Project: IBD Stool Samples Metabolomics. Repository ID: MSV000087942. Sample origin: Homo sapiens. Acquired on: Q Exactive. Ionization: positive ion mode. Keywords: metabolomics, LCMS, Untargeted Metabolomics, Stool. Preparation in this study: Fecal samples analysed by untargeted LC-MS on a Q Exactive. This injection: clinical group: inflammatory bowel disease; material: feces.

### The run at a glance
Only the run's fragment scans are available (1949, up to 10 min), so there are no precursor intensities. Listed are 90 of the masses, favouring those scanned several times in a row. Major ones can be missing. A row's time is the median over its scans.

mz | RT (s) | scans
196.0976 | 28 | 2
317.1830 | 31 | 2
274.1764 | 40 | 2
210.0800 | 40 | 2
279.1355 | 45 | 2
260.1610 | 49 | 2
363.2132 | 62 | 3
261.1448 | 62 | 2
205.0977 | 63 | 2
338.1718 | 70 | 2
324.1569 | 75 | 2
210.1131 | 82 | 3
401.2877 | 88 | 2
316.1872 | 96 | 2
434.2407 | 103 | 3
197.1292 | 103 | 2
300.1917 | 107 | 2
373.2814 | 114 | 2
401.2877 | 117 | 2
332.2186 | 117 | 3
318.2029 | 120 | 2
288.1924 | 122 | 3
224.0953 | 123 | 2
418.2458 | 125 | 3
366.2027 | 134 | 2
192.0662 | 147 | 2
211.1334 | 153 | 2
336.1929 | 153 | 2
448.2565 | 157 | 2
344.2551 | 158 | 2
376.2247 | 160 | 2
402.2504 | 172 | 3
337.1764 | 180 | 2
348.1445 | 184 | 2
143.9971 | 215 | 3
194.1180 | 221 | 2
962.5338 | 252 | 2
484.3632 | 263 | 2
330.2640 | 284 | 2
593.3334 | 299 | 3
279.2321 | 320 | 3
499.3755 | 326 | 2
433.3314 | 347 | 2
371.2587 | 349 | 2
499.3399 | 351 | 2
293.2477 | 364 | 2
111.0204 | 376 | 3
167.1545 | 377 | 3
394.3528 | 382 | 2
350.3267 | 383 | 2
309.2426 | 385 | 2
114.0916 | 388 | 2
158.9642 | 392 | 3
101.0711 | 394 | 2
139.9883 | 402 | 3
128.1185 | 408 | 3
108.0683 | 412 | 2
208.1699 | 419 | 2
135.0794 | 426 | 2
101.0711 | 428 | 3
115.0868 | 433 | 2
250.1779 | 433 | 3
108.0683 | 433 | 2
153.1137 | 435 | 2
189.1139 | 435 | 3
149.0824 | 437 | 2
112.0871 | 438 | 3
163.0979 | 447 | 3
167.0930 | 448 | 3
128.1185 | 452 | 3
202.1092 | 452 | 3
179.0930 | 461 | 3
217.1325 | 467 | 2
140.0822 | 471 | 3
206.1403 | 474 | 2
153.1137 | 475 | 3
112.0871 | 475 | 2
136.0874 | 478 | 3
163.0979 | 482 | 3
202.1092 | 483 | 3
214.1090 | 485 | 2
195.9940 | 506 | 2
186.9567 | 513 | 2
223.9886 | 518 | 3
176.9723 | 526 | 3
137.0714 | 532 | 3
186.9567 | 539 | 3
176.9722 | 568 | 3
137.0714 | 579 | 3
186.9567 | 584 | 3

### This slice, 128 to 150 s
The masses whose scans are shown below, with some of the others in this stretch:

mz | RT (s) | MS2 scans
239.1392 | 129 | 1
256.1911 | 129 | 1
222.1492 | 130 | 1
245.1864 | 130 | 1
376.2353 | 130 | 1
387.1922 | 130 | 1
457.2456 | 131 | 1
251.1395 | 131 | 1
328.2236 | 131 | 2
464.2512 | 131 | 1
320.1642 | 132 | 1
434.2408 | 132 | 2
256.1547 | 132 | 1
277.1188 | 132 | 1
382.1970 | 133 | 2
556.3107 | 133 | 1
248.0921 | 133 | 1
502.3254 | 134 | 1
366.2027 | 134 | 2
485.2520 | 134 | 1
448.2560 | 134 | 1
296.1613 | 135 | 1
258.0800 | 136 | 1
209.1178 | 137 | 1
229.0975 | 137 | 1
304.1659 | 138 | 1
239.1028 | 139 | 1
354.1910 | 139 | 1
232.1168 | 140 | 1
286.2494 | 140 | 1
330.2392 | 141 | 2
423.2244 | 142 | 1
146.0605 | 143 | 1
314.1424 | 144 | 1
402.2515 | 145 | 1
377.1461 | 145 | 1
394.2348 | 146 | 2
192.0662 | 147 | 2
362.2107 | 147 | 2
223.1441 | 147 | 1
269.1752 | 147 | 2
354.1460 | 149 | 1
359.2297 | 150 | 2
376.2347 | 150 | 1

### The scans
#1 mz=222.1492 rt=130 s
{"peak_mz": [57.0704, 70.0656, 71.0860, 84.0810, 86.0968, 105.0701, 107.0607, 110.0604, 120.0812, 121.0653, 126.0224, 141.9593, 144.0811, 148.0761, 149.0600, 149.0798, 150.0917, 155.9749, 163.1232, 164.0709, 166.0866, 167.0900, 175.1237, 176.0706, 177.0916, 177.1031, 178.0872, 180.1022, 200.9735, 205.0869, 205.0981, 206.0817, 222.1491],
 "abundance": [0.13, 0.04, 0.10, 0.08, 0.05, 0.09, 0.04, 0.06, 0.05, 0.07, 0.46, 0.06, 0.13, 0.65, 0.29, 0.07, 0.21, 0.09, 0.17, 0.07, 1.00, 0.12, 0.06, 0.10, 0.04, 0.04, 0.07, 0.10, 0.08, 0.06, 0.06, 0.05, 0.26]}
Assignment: Composition C13H20NO2+; not identified further. Confidence 1.00.
Peak assignments: m/z 57.0704 C4H9+ | m/z 70.0656 C4H8N+ | m/z 71.0860 C5H11+ | m/z 84.0810 C5H10N+ | m/z 86.0968 C5H12N+ | m/z 105.0701 C8H9+ | m/z 110.0604 C6H8NO+ | m/z 120.0812 C8H10N+ | m/z 121.0653 C8H9O+ | m/z 144.0811 C10H10N+ | m/z 148.0761 C9H10NO+ | m/z 149.0600 C9H9O2+ | m/z 150.0917 C9H12NO+ | m/z 164.0709 C9H10NO2+ | m/z 166.0866 C9H12NO2+ | m/z 177.0916 C11H13O2+ | m/z 178.0872 C10H12NO2+ | m/z 180.1022 C10H14NO2+ | m/z 222.1491 C13H20NO2+ precursor

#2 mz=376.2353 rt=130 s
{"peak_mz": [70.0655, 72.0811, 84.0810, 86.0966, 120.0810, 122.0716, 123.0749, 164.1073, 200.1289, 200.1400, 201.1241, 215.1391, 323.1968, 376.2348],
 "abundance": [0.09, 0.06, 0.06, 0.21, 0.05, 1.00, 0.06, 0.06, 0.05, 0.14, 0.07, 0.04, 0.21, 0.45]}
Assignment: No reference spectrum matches. No formula scored well. Small ions: 164.1073 C10H14NO+, 122.0716 C6H8N3+, 120.0810 C8H10N+, 86.0966 C5H12N+, 84.0810 C5H10N+, 72.0811 C4H10N+, 70.0655 C4H8N+. Often a marker: 86.0966 (leucine or isoleucine immonium); isomers are possible.

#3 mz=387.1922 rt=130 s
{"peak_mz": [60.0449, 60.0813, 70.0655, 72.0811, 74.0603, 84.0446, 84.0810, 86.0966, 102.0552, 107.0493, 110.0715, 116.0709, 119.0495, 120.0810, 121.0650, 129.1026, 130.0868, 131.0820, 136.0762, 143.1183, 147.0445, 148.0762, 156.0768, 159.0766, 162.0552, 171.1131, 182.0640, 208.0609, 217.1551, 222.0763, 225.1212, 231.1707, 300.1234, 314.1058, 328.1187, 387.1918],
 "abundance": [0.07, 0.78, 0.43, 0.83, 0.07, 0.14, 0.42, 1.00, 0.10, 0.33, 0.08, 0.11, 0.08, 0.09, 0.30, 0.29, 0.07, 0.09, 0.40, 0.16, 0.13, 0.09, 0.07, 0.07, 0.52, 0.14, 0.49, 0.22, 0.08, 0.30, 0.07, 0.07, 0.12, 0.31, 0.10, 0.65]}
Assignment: C21H27N2O5+; most likely C21H27N2O5 as [M]+. No structure assigned. Confidence 0.88.
Peak assignments: m/z 60.0449 C2H6NO+ | m/z 60.0813 C3H10N+ | m/z 70.0655 C4H8N+ | m/z 72.0811 C4H10N+ | m/z 74.0603 C3H8NO+ | m/z 84.0446 C4H6NO+ | m/z 84.0810 C5H10N+ | m/z 86.0966 C5H12N+ | m/z 102.0552 C4H8NO2+ | m/z 107.0493 C7H7O+ | m/z 116.0709 C5H10NO2+ | m/z 119.0495 C8H7O+ | m/z 120.0810 C8H10N+ | m/z 121.0650 C8H9O+ | m/z 129.1026 C6H13N2O+ | m/z 130.0868 C6H12NO2+ | m/z 131.0820 C5H11N2O2+ | m/z 136.0762 C8H10NO+ | m/z 143.1183 C7H15N2O+ | m/z 147.0445 C9H7O2+ | m/z 148.0762 C9H10NO+ | m/z 159.0766 C6H11N2O3+ | m/z 162.0552 C9H8NO2+ | m/z 171.1131 C8H15N2O2+ | m/z 208.0609 C10H10NO4+ | m/z 217.1551 C10H21N2O3+ | m/z 222.0763 C11H12NO4+ | m/z 300.1234 C17H18NO4+ | m/z 328.1187 C18H18NO5+ | m/z 387.1918 C21H27N2O5+ precursor
Chance of each structure for C21H27N2O5 [M]+: C[N+](C)(C)C(Cc1ccc(O)cc1)C(=O)NC(Cc1ccc(O)cc1)C(=O)O (in silico) (22%) | other (78%)

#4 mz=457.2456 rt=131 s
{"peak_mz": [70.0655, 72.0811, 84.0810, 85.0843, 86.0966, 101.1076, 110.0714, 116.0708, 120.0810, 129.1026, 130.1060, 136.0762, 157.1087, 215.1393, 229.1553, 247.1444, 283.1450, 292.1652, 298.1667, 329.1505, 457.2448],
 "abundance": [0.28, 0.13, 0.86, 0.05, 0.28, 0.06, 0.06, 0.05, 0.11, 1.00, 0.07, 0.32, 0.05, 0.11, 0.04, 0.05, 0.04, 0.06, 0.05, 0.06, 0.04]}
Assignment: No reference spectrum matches. Formula candidates: C24H33N4O5+ 0.16. Small ions: 136.0762 C8H10NO+, 129.1026 C6H13N2O+, 120.0810 C8H10N+, 116.0708 C5H10NO2+, 110.0714 C5H8N3+, 101.1076 C5H13N2+, 86.0966 C5H12N+, 84.0810 C5H10N+, 72.0811 C4H10N+, 70.0655 C4H8N+. Often a marker: 136.0762 (tyrosine immonium), 86.0966 (leucine or isoleucine immonium), 84.0810 (lysine or pipecolate immonium); isomers are possible.

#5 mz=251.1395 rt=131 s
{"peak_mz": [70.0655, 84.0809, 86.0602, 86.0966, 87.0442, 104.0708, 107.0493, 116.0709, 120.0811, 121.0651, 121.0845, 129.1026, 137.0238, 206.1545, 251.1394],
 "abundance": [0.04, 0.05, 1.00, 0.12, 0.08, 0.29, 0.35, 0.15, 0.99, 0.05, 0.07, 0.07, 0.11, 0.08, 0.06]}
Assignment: C13H19N2O3+; most likely C13H18N2O3 as [M+H]+. No structure assigned. Confidence 0.96.
Peak assignments: m/z 70.0655 C4H8N+ | m/z 84.0809 C5H10N+ | m/z 86.0602 C4H8NO+ | m/z 86.0966 C5H12N+ | m/z 87.0442 C4H7O2+ | m/z 104.0708 C4H10NO2+ | m/z 107.0493 C7H7O+ | m/z 116.0709 C5H10NO2+ | m/z 120.0811 C8H10N+ | m/z 121.0651 C8H9O+ | m/z 129.1026 C6H13N2O+ | m/z 137.0238 C7H5O3+ | m/z 251.1394 C13H19N2O3+ precursor

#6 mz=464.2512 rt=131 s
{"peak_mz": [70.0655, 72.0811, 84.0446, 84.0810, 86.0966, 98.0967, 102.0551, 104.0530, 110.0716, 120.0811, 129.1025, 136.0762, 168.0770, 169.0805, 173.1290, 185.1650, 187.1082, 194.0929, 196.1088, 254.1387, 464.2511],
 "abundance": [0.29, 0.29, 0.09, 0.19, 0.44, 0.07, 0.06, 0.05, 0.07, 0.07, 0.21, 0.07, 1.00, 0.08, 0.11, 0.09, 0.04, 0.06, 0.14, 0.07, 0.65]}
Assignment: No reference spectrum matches. Formula candidates: C22H34N5O6+ 0.17. Small ions: 173.1290 C8H17N2O2+, 168.0770 C7H10N3O2+, 136.0762 C8H10NO+, 129.1025 C6H13N2O+, 120.0811 C8H10N+, 110.0716 C5H8N3+, 102.0551 C4H8NO2+, 98.0967 C6H12N+, 86.0966 C5H12N+, 84.0810 C5H10N+, 84.0446 C4H6NO+, 72.0811 C4H10N+, 70.0655 C4H8N+. Often a marker: 86.0966 (leucine or isoleucine immonium), 84.0810 (lysine or pipecolate immonium), 70.0655 (proline immonium); isomers are possible.

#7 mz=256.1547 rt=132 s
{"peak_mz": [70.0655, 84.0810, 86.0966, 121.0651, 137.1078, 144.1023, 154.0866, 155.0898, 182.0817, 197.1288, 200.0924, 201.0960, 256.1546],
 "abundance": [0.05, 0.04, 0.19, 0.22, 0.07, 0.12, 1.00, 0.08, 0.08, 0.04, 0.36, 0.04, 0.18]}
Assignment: Ion formula probably C13H22NO4+. The call may need more than this one scan. Confidence 0.59.
Peak assignments: m/z 121.0651 C8H9O+ | m/z 154.0866 C8H12NO2+ | m/z 182.0817 C9H12NO3+ | m/z 200.0924 C9H14NO4+ | m/z 256.1546 C13H22NO4+ precursor

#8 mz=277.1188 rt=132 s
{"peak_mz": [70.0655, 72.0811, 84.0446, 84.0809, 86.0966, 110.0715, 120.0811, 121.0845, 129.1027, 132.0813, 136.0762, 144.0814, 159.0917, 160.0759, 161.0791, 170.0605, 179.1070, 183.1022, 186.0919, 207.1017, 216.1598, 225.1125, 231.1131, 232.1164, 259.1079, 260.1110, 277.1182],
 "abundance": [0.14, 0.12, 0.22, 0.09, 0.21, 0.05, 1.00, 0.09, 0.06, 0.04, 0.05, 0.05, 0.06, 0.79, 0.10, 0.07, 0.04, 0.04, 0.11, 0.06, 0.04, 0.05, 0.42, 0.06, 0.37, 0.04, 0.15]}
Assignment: C14H17N2O4+; most likely C14H16N2O4 as [M+H]+. No structure assigned. Confidence 0.84.
Peak assignments: m/z 70.0655 C4H8N+ | m/z 72.0811 C4H10N+ | m/z 84.0446 C4H6NO+ | m/z 84.0809 C5H10N+ | m/z 86.0966 C5H12N+ | m/z 120.0811 C8H10N+ | m/z 129.1027 C6H13N2O+ | m/z 132.0813 C9H10N+ | m/z 136.0762 C8H10NO+ | m/z 144.0814 C10H10N+ | m/z 159.0917 C10H11N2+ | m/z 160.0759 C10H10NO+ | m/z 170.0605 C11H8NO+ | m/z 179.1070 C11H15O2+ | m/z 183.1022 C10H15O3+ | m/z 186.0919 C12H12NO+ | m/z 207.1017 C12H15O3+ | m/z 231.1131 C13H15N2O2+ | m/z 259.1079 C14H15N2O3+ | m/z 277.1182 C14H17N2O4+ precursor
Chance of each structure for C14H16N2O4 [M+H]+: 3-(5-benzyl-3,6-dioxopiperazin-2-yl)propanoic acid, O=C(O)CCC1NC(=O)C(Cc2ccccc2)NC1=O (17%) | other (83%)

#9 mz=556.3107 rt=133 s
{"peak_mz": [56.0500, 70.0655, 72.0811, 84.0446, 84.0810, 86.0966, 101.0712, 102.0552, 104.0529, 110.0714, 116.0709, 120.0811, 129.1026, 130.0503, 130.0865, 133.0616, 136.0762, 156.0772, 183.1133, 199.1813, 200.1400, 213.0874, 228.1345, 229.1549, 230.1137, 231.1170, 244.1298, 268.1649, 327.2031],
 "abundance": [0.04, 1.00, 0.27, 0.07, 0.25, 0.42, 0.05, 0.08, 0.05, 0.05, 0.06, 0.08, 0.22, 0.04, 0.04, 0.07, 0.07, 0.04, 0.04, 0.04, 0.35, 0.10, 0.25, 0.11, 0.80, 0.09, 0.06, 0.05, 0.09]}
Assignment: C24H42N7O8+; most likely C24H41N7O8 as [M+H]+. No structure assigned. Confidence 0.94.
Peak assignments: m/z 56.0500 C3H6N+ | m/z 70.0655 C4H8N+ | m/z 72.0811 C4H10N+ | m/z 84.0446 C4H6NO+ | m/z 84.0810 C5H10N+ | m/z 86.0966 C5H12N+ | m/z 101.0712 C4H9N2O+ | m/z 102.0552 C4H8NO2+ | m/z 110.0714 C5H8N3+ | m/z 116.0709 C5H10NO2+ | m/z 120.0811 C8H10N+ | m/z 129.1026 C6H13N2O+ | m/z 130.0503 C5H8NO3+ | m/z 130.0865 C6H12NO2+ | m/z 133.0616 C4H9N2O3+ | m/z 136.0762 C8H10NO+ | m/z 156.0772 C6H10N3O2+ | m/z 183.1133 C9H15N2O2+ | m/z 199.1813 C11H23N2O+ | m/z 200.1400 C9H18N3O2+ | m/z 213.0874 C9H13N2O4+ | m/z 228.1345 C10H18N3O3+ | m/z 229.1549 C11H21N2O3+ | m/z 230.1137 C9H16N3O4+ | m/z 244.1298 C10H18N3O4+
Chance of each structure for C24H41N7O8 [M+H]+: CCC(C)C(NC(=O)C(N)CC(N)=O)C(=O)NC(C(=O)N1CCCC1C(=O)NC(CC(N)=O)C(=O)O)C(C)C (in silico) (12%) | CC(C)CC(NC(=O)C(N)CC(N)=O)C(=O)NC(C(=O)N1CCCC1C(=O)NC(CC(N)=O)C(=O)O)C(C)C (in silico) (3%) | other (85%)

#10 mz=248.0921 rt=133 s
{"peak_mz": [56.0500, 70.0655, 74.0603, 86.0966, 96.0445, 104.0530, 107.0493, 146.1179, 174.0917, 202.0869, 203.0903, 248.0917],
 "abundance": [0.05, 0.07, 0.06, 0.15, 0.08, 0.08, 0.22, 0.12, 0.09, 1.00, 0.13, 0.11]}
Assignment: Ion formula probably C13H14NO4+. Confidence 0.78.
Peak assignments: m/z 56.0500 C3H6N+ | m/z 70.0655 C4H8N+ | m/z 74.0603 C3H8NO+ | m/z 96.0445 C5H6NO+ | m/z 107.0493 C7H7O+ | m/z 174.0917 C11H12NO+ | m/z 202.0869 C12H12NO2+ | m/z 248.0917 C13H14NO4+ precursor

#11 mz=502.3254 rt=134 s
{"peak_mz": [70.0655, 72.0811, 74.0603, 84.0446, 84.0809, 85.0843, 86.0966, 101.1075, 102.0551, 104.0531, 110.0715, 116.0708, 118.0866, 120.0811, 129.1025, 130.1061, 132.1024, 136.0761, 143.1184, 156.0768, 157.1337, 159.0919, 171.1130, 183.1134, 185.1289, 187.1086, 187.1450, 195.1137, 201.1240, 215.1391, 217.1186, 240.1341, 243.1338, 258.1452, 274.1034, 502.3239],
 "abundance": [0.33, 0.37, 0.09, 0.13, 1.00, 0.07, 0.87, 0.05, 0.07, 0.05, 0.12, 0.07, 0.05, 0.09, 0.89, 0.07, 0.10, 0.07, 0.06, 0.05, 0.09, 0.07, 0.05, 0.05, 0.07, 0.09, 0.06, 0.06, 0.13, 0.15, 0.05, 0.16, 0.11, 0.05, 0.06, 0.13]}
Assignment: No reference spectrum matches. No formula scored well. Small ions: 171.1130 C8H15N2O2+, 159.0919 C10H11N2+, 157.1337 C8H17N2O+, 156.0768 C6H10N3O2+, 143.1184 C7H15N2O+, 136.0761 C8H10NO+, 132.1024 C6H14NO2+, 129.1025 C6H13N2O+, 120.0811 C8H10N+, 116.0708 C5H10NO2+, 110.0715 C5H8N3+, 102.0551 C4H8NO2+, 101.1075 C5H13N2+, 86.0966 C5H12N+, 84.0809 C5H10N+, 84.0446 C4H6NO+, 74.0603 C3H8NO+, 72.0811 C4H10N+, 70.0655 C4H8N+. Often a marker: 86.0966 (leucine or isoleucine immonium), 84.0809 (lysine or pipecolate immonium), 70.0655 (proline immonium); isomers are possible.

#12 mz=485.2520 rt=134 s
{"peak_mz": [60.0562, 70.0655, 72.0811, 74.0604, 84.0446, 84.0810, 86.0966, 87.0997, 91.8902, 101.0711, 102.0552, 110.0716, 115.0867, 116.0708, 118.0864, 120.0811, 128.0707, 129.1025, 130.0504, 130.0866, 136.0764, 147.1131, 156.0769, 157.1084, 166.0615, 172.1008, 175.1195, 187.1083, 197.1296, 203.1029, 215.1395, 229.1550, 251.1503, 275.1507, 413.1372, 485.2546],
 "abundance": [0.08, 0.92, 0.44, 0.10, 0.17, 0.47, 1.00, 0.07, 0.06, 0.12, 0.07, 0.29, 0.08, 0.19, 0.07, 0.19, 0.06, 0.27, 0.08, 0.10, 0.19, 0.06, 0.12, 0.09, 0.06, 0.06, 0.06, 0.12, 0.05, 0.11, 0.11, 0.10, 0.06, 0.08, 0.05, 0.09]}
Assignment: Tentatively Arg-Phe-Tyr, NC(N)=NCCCC(N)C(=O)NC(Cc1ccccc1)C(=O)NC(Cc1ccc(O)cc1)C(=O)O or a related isomer (C24H32N6O5, [M+H]+). Confidence 0.53.
Peak assignments: m/z 70.0655 C4H8N+ | m/z 72.0811 C4H10N+ | m/z 74.0604 C3H8NO+ | m/z 84.0446 C4H6NO+ | m/z 84.0810 C5H10N+ | m/z 86.0966 C5H12N+ | m/z 101.0711 C4H9N2O+ | m/z 102.0552 C4H8NO2+ | m/z 110.0716 C5H8N3+ | m/z 115.0867 C5H11N2O+ | m/z 116.0708 C5H10NO2+ | m/z 118.0864 C5H12NO2+ | m/z 120.0811 C8H10N+ | m/z 128.0707 C6H10NO2+ | m/z 129.1025 C6H13N2O+ | m/z 130.0504 C5H8NO3+ | m/z 130.0866 C6H12NO2+ | m/z 136.0764 C8H10NO+ | m/z 147.1131 C6H15N2O2+ | m/z 156.0769 C6H10N3O2+ | m/z 157.1084 C6H13N4O+ | m/z 166.0615 C7H8N3O2+ | m/z 175.1195 C6H15N4O2+ | m/z 187.1083 C8H15N2O3+ | m/z 197.1296 C10H17N2O2+ | m/z 203.1029 C8H15N2O4+ | m/z 215.1395 C10H19N2O3+ | m/z 229.1550 C11H21N2O3+ | m/z 251.1503 C12H19N4O2+ | m/z 275.1507 C14H19N4O2+ | m/z 485.2546 C24H33N6O5+ precursor

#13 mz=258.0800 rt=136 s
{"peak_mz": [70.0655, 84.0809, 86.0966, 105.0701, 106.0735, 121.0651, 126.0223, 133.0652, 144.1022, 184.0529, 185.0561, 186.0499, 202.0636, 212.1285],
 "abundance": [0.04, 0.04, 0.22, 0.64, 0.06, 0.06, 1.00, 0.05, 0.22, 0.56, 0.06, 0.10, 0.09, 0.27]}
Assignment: C11H16NO4S+; most likely C11H15NO4S as [M+H]+. No structure assigned. Confidence 0.91.
Peak assignments: m/z 70.0655 C4H8N+ | m/z 84.0809 C5H10N+ | m/z 86.0966 C5H12N+ | m/z 105.0701 C8H9+ | m/z 121.0651 C8H9O+ | m/z 126.0223 C2H8NO3S+ | m/z 133.0652 C9H9O+ | m/z 144.1022 C7H14NO2+
Chance of each structure for C11H15NO4S [M+H]+: O=C(CCc1ccccc1)NCCS(=O)(=O)O (in silico) (9%) | other (91%)

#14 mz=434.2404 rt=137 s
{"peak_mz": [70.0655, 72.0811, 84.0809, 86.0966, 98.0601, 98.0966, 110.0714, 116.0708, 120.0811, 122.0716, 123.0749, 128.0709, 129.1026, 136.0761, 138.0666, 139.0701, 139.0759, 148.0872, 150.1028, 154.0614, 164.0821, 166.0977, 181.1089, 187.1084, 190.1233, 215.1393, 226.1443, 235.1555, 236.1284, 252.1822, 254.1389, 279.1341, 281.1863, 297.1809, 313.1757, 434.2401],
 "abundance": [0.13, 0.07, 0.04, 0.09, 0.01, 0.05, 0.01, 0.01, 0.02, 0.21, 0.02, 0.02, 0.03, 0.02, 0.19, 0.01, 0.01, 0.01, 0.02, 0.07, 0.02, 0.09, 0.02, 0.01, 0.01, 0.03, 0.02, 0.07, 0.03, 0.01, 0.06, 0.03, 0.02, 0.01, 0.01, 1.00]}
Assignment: C21H32N5O5+; most likely C21H31N5O5 as [M+H]+. No structure assigned. Confidence 0.77.
Peak assignments: m/z 70.0655 C4H8N+ | m/z 72.0811 C4H10N+ | m/z 84.0809 C5H10N+ | m/z 86.0966 C5H12N+ | m/z 98.0601 C5H8NO+ | m/z 98.0966 C6H12N+ | m/z 110.0714 C5H8N3+ | m/z 116.0708 C5H10NO2+ | m/z 120.0811 C8H10N+ | m/z 122.0716 C6H8N3+ | m/z 128.0709 C6H10NO2+ | m/z 129.1026 C6H13N2O+ | m/z 136.0761 C8H10NO+ | m/z 138.0666 C6H8N3O+ | m/z 139.0759 C8H11O2+ | m/z 148.0872 C8H10N3+ | m/z 150.1028 C8H12N3+ | m/z 154.0614 C6H8N3O2+ | m/z 164.0821 C8H10N3O+ | m/z 166.0977 C8H12N3O+ | m/z 181.1089 C8H13N4O+ | m/z 187.1084 C8H15N2O3+ | m/z 190.1233 C12H16NO+ | m/z 215.1393 C10H19N2O3+ | m/z 226.1443 C12H20NO3+ | m/z 236.1284 C13H18NO3+ | m/z 252.1822 C12H22N5O+ | m/z 254.1389 C13H20NO4+ | m/z 279.1341 C14H19N2O4+ | m/z 281.1863 C15H25N2O3+ | m/z 297.1809 C15H25N2O4+ | m/z 313.1757 C15H25N2O5+ | m/z 434.2401 C21H32N5O5+ precursor
Chance of each structure for C21H31N5O5 [M+H]+: O=C1CC2(CCC(O)C2)C(O)C(=O)N1CCCCN1CCN(c2ncc(O)cn2)CC1 (in silico) (10%) | O=C1CC2(CCC(O)C2)C(O)C(=O)N1CCCCN1CC[N+]([O-])(c2ncccn2)CC1 (in silico) (3%) | other (87%)

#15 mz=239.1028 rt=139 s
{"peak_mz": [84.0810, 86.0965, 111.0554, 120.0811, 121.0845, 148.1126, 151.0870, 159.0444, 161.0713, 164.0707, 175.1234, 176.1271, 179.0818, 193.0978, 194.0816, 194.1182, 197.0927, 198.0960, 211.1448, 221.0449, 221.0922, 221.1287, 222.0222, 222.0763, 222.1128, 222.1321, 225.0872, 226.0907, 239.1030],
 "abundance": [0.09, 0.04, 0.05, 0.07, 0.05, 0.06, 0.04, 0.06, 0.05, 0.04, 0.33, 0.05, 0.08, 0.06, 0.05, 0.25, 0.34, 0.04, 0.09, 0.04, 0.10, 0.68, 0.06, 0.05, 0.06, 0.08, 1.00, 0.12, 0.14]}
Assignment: C11H15N2O4+; most likely C11H14N2O4 as [M+H]+. No structure assigned.

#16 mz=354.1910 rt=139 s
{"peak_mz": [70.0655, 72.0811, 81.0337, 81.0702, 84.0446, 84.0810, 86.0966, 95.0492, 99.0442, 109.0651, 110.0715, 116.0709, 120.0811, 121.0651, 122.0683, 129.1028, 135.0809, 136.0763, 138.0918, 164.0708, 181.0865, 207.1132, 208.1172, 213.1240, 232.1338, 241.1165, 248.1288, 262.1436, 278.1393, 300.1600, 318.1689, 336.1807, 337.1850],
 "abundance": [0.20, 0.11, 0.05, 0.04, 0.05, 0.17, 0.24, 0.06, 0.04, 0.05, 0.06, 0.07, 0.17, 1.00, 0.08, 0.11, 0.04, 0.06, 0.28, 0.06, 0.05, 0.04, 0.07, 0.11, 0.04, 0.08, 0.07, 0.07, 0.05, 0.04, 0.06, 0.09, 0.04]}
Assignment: C18H28NO6+; most likely C18H27NO6 as [M+H]+. No structure assigned. Confidence 0.91.
Peak assignments: m/z 70.0655 C4H8N+ | m/z 72.0811 C4H10N+ | m/z 81.0337 C5H5O+ | m/z 81.0702 C6H9+ | m/z 84.0446 C4H6NO+ | m/z 84.0810 C5H10N+ | m/z 86.0966 C5H12N+ | m/z 95.0492 C6H7O+ | m/z 99.0442 C5H7O2+ | m/z 109.0651 C7H9O+ | m/z 116.0709 C5H10NO2+ | m/z 120.0811 C8H10N+ | m/z 121.0651 C8H9O+ | m/z 135.0809 C9H11O+ | m/z 136.0763 C8H10NO+ | m/z 138.0918 C8H12NO+ | m/z 164.0708 C9H10NO2+ | m/z 181.0865 C10H13O3+ | m/z 232.1338 C14H18NO2+ | m/z 248.1288 C14H18NO3+ | m/z 262.1436 C15H20NO3+ | m/z 278.1393 C15H20NO4+ | m/z 300.1600 C18H22NO3+ | m/z 336.1807 C18H26NO5+

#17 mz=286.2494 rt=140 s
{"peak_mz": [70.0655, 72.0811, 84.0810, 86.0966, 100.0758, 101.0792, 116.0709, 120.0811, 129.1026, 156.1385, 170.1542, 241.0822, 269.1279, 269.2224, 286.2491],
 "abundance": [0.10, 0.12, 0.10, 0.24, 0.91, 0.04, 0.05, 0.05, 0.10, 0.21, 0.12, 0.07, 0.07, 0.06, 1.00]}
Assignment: C15H32N3O2+; most likely C15H31N3O2 as [M+H]+. No structure assigned. Confidence 0.73.
Peak assignments: m/z 70.0655 C4H8N+ | m/z 72.0811 C4H10N+ | m/z 84.0810 C5H10N+ | m/z 86.0966 C5H12N+ | m/z 100.0758 C5H10NO+ | m/z 116.0709 C5H10NO2+ | m/z 120.0811 C8H10N+ | m/z 129.1026 C6H13N2O+ | m/z 156.1385 C9H18NO+ | m/z 170.1542 C10H20NO+ | m/z 269.2224 C15H29N2O2+ | m/z 286.2491 C15H32N3O2+ precursor

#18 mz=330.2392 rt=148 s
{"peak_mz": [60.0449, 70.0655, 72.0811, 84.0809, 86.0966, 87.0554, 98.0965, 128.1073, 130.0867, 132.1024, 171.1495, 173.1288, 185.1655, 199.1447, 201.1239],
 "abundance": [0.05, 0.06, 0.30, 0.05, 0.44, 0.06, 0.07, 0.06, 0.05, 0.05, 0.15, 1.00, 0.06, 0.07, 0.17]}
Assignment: C16H32N3O4+; most likely C16H31N3O4 as [M+H]+. No structure assigned. Confidence 0.97.
Peak assignments: m/z 60.0449 C2H6NO+ | m/z 70.0655 C4H8N+ | m/z 72.0811 C4H10N+ | m/z 84.0809 C5H10N+ | m/z 86.0966 C5H12N+ | m/z 87.0554 C3H7N2O+ | m/z 98.0965 C6H12N+ | m/z 128.1073 C7H14NO+ | m/z 130.0867 C6H12NO2+ | m/z 132.1024 C6H14NO2+ | m/z 171.1495 C9H19N2O+ | m/z 173.1288 C8H17N2O2+ | m/z 185.1655 C10H21N2O+ | m/z 199.1447 C10H19N2O2+ | m/z 201.1239 C9H17N2O3+

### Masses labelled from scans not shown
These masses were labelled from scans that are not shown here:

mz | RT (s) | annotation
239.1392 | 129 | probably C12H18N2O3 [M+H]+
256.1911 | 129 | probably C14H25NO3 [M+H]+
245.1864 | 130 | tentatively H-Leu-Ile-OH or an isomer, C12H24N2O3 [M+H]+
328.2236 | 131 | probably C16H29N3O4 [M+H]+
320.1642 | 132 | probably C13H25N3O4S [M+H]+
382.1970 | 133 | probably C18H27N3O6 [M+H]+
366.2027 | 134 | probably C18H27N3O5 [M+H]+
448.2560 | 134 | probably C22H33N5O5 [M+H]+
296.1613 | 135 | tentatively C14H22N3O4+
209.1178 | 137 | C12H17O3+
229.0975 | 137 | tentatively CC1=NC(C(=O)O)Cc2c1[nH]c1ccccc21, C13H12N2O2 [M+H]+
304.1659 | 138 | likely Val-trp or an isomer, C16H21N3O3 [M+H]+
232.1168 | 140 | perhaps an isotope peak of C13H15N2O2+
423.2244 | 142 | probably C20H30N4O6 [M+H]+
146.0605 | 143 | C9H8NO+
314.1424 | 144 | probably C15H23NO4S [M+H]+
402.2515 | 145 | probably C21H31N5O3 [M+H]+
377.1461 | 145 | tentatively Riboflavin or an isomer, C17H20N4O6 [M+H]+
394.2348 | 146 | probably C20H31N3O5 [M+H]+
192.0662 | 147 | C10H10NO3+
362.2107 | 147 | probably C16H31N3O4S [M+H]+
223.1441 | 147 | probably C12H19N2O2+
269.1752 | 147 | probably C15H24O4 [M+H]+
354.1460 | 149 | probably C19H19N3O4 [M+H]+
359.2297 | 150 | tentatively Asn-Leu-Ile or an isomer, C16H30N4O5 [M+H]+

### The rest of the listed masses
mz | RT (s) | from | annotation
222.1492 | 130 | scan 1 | C13H20NO2+
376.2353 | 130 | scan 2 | unlabelled
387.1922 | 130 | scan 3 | probably C21H27N2O5 [M]+
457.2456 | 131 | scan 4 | unlabelled
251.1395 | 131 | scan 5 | probably C13H18N2O3 [M+H]+
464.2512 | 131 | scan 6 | unlabelled
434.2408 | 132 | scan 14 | probably C21H31N5O5 [M+H]+
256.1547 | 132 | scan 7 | tentatively C13H22NO4+
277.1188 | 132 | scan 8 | probably C14H16N2O4 [M+H]+
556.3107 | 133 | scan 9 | probably C24H41N7O8 [M+H]+
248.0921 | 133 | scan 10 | tentatively C13H14NO4+
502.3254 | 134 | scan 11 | unlabelled
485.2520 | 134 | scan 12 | tentatively Arg-Phe-Tyr or an isomer, C24H32N6O5 [M+H]+
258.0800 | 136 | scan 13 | probably C11H15NO4S [M+H]+
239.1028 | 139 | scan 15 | probably C11H14N2O4 [M+H]+
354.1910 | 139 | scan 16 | probably C18H27NO6 [M+H]+
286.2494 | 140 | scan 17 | probably C15H31N3O2 [M+H]+
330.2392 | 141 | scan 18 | probably C16H31N3O4 [M+H]+
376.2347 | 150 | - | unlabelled